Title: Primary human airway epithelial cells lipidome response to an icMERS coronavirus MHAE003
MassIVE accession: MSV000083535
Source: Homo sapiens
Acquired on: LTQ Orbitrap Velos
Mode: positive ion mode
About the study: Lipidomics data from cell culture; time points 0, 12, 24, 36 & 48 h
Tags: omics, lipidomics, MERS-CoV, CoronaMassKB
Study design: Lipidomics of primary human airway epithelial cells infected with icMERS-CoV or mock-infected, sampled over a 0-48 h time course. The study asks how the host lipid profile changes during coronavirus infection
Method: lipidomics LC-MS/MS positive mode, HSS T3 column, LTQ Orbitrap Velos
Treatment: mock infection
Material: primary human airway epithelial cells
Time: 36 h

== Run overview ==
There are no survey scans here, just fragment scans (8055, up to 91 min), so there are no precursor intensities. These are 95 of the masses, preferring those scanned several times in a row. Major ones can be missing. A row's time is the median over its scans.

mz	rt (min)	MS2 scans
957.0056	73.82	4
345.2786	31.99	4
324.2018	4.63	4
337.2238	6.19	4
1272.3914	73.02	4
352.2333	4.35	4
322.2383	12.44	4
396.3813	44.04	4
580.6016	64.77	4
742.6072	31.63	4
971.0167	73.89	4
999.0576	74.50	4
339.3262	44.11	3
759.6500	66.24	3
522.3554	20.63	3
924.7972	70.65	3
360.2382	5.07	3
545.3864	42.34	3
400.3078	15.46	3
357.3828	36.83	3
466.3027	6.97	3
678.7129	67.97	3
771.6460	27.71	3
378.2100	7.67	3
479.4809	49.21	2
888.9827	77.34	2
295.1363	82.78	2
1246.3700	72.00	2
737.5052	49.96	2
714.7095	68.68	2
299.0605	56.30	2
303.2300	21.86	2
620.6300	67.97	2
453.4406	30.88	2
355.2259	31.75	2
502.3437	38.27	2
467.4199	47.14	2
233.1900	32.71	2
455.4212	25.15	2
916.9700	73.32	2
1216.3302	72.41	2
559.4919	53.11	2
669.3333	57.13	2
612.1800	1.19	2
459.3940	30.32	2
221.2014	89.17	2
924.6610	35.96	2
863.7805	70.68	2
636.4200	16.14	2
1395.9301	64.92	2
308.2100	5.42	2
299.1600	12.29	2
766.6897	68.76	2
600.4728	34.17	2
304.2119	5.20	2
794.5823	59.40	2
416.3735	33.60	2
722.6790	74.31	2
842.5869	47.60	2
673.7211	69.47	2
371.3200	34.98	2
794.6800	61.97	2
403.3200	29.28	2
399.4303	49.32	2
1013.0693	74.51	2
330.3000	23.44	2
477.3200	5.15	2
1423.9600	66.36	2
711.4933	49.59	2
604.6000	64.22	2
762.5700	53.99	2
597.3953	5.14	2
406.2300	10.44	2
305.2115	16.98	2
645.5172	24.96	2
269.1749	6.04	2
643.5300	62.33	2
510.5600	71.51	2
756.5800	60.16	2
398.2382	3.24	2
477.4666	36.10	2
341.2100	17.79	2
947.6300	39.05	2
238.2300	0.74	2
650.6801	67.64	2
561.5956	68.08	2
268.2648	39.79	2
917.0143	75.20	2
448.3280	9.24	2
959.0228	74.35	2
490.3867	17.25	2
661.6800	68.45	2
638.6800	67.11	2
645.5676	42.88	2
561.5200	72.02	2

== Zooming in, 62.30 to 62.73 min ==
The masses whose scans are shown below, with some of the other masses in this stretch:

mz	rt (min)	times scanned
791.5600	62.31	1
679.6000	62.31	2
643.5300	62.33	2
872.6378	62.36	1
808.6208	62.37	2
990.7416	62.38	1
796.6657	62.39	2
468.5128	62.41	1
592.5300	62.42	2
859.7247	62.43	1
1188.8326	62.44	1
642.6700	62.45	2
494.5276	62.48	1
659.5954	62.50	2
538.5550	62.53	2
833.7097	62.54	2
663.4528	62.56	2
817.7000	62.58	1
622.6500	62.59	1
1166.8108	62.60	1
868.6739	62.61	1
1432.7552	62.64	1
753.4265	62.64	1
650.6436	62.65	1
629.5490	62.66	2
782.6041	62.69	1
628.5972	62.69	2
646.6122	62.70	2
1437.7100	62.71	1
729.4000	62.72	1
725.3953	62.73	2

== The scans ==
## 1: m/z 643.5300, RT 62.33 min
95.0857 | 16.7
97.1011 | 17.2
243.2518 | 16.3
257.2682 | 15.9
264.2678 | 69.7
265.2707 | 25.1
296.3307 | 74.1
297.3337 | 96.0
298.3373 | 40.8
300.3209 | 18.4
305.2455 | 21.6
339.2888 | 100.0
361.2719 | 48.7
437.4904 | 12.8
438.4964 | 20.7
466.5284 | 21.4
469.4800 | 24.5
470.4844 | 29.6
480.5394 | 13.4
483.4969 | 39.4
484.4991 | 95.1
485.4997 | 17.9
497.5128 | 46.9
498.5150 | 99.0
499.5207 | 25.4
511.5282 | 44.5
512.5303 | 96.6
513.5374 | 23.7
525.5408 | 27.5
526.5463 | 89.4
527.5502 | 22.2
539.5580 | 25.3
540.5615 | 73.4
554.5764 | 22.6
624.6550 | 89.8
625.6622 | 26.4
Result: Ion formula probably C39H72NaO5+. A better scan would help confirm this.

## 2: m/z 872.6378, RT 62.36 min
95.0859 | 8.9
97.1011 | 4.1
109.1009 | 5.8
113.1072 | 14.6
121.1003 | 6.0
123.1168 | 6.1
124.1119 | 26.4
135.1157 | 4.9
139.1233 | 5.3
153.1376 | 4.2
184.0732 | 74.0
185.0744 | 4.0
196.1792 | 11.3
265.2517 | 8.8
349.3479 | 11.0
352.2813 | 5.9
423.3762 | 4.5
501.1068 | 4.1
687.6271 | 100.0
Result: Fragments are those of a phosphatidylserine. Mass fits PS 42:2, C48H90NO10P, as [M+H]+.
Fragment ions: 95.0859: C7H11+; 97.1011: C7H13+; 109.1009: C8H13+; 121.1003: C9H13+; 123.1168: C9H15+; 124.1119: C8H14N+; 135.1157: C10H15+; 265.2517: C18H33O+; 349.3479: C24H45O+; 687.6271: C45H83O4+ (C3H8NO6P lost)

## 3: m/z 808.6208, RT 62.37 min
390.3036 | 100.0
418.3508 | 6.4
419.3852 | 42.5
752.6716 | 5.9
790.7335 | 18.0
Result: Ion formula probably C47H87NO7P+. Confidence 0.82. Class: Glycerophospholipids. A better scan would help confirm this.
Fragment ions: 419.3852: C28H51O2+

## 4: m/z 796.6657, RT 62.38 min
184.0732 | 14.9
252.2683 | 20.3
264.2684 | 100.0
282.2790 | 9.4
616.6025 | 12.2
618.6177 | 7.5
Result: Fragments are those of a hexosylceramide. Mass fits HexCer 18:1;O2/23:1, C47H89NO8, as [M+H]+.
Fragment ions: 252.2683: C17H34N+; 264.2684: C18H34N+; 282.2790: C18H36NO+; 616.6025: C41H78NO2+ (C6H12O6 lost); 618.6177: C41H80NO2+ (C6H10O6 lost)

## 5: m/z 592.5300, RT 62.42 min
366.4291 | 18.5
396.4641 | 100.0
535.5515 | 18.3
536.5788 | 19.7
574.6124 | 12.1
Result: Reads as inorganic or metal-containing ion. A better scan would help confirm this. Confidence 0.78.

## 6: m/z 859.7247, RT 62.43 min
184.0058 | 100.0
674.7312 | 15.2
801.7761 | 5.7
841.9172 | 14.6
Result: Ion formula probably C49H100N2O7P+. A better scan would help confirm this.

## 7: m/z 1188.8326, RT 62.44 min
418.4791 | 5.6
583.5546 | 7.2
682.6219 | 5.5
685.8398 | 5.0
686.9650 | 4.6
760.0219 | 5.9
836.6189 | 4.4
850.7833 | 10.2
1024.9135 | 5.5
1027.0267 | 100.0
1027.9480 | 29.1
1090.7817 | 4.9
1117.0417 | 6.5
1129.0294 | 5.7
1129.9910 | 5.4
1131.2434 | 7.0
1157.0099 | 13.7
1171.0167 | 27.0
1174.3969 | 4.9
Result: Ion formula probably C61H110N11O12+.

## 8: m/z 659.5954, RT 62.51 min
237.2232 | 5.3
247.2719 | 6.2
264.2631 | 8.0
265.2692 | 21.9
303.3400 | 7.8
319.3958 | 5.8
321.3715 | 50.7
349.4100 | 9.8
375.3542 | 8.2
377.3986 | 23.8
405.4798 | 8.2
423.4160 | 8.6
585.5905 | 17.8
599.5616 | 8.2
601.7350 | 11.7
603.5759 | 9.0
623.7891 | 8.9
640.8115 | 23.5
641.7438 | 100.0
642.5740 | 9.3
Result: Composition C43H79O4+; not identified further. A better scan would help confirm this. Some main peaks are unassigned, so the spectrum may be mixed.

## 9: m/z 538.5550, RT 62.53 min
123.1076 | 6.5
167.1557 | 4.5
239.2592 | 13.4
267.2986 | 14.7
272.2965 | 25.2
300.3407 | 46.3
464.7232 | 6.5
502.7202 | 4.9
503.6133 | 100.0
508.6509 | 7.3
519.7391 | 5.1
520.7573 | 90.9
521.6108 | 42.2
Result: Composition C35H72NO2+; not identified further. A better scan would help confirm this.

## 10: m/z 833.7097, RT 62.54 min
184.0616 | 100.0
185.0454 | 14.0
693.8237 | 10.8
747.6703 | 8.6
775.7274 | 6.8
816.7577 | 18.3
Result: Likely formula C47H97N2O7P ([M+H]+, ion C47H98N2O7P+). A better scan would help confirm this. Confidence 0.83.
Fragment ions: 184.0616: C8H10NO4+; 747.6703: C43H92N2O5P+ (C4H6O2 lost)

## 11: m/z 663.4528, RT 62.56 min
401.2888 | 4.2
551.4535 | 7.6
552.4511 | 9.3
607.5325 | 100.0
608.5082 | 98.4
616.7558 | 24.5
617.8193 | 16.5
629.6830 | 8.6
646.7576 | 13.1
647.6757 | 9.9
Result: Composition C42H64O4P+; not identified further. A better scan would help confirm this. Some main peaks are unassigned, so the spectrum may be mixed.

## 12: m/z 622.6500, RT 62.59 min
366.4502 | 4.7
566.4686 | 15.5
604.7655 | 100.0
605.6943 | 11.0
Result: Reads as inorganic or metal-containing ion. A better scan would help confirm this. Confidence 0.78.

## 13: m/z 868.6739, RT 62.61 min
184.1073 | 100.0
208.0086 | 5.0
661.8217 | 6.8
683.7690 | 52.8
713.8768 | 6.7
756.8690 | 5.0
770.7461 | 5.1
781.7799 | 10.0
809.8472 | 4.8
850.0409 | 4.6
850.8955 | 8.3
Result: Ion formula probably C50H95NO8P+. A better scan would help confirm this.

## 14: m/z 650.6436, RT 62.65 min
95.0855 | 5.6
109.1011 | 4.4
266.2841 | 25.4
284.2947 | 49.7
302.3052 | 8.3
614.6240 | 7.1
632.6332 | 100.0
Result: Likely formula C42H83NO3 ([M+H]+, ion C42H84NO3+). Confidence 1.00. Class: Sphingolipids.
Fragment ions: 95.0855: C7H11+; 109.1011: C8H13+; 266.2841: C18H36N+; 284.2947: C18H38NO+; 302.3052: C18H40NO2+; 614.6240: C42H80NO+ (2 H2O lost); 632.6332: C42H82NO2+ (H2O lost)

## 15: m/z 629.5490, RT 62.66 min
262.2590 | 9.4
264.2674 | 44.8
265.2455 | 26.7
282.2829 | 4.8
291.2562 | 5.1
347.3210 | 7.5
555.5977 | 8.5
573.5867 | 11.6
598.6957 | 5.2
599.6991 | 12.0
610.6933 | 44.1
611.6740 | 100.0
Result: Reads as inorganic or metal-containing ion. A better scan would help confirm this. Confidence 0.77.

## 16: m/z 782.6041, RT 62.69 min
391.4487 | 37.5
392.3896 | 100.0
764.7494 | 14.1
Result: Likely the lipid PE 40:2 (C45H86NO8P, [M+H-H2O]+). Confidence 0.74.
Fragment ions: 392.3896: C26H50NO+

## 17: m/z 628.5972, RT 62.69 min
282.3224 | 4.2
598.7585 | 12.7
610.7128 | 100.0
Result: Composition C42H78NO2+; not identified further. A better scan would help confirm this. Some main peaks are unassigned, so the spectrum may be mixed.

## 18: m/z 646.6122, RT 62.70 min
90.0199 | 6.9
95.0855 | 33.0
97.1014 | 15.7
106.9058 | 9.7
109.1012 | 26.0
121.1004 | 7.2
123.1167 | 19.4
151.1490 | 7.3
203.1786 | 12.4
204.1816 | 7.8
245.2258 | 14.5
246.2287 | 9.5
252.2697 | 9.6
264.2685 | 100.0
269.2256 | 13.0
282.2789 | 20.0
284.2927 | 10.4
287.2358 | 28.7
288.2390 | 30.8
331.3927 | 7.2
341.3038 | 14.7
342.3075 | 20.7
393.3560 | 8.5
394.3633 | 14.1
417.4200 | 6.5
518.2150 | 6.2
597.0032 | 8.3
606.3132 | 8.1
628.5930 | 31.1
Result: [M+H]+ of Cer 18:1;O2/24:2, C42H79NO3 (rule-based lipid annotation).
Fragment ions: 95.0855: C7H11+; 97.1014: C7H13+; 109.1012: C8H13+; 121.1004: C9H13+; 123.1167: C9H15+; 151.1490: C11H19+; 203.1786: C15H23+; 245.2258: C18H29+; 252.2697: C17H34N+; 264.2685: C18H34N+; 269.2256: C20H29+; 282.2789: C18H36NO+; 284.2927: C18H38NO+; 287.2358: C20H31O+; 341.3038: C21H41O3+

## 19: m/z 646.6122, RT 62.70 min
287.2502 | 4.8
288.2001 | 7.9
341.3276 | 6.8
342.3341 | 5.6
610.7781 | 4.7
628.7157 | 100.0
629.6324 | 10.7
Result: Ion formula probably C42H80NO3+. A better scan would help confirm this. Some main peaks are unassigned, so the spectrum may be mixed.

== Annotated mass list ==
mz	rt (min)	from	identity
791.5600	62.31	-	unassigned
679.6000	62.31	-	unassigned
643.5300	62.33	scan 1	tentatively C39H72NaO5+
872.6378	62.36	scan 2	PS 42:2, C48H90NO10P [M+H]+
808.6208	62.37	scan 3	tentatively C47H87NO7P+
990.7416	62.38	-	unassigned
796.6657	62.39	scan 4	HexCer 18:1;O2/23:1, C47H89NO8 [M+H]+
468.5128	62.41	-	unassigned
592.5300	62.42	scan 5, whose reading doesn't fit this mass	unassigned
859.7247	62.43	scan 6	tentatively C49H100N2O7P+
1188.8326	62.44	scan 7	tentatively C61H110N11O12+
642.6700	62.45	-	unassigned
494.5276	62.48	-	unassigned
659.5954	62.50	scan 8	probably C43H79O4+ (the spectrum may be mixed)
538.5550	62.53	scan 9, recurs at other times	probably C35H72NO2+ (perhaps background, or a peak's tail)
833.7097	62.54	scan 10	probably C47H97N2O7P [M+H]+
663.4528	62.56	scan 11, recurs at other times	probably C42H64O4P+ (the spectrum may be mixed) (perhaps background, or a peak's tail)
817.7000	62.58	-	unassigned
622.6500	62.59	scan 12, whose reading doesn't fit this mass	unassigned
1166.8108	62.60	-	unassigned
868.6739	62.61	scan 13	tentatively C50H95NO8P+
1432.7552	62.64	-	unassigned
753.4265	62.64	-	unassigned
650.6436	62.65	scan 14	probably C42H83NO3 [M+H]+
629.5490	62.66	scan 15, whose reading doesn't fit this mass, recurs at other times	unassigned (perhaps background, or a peak's tail)
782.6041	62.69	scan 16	likely PE 40:2, C45H86NO8P [M+H-H2O]+
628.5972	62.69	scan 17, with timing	probably [M+H-H2O]+ of the molecule that gives 646.6122 (Cer 18:1;O2/24:2)
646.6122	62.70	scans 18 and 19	Cer 18:1;O2/24:2, C42H79NO3 [M+H]+
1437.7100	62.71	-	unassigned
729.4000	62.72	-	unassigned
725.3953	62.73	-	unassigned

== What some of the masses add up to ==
- At 62.70 min, 2 masses probably come from one molecule, Cer 18:1;O2/24:2 (C42H79NO3): 646.6122 [M+H]+ and 628.5972 [M+H-H2O]+.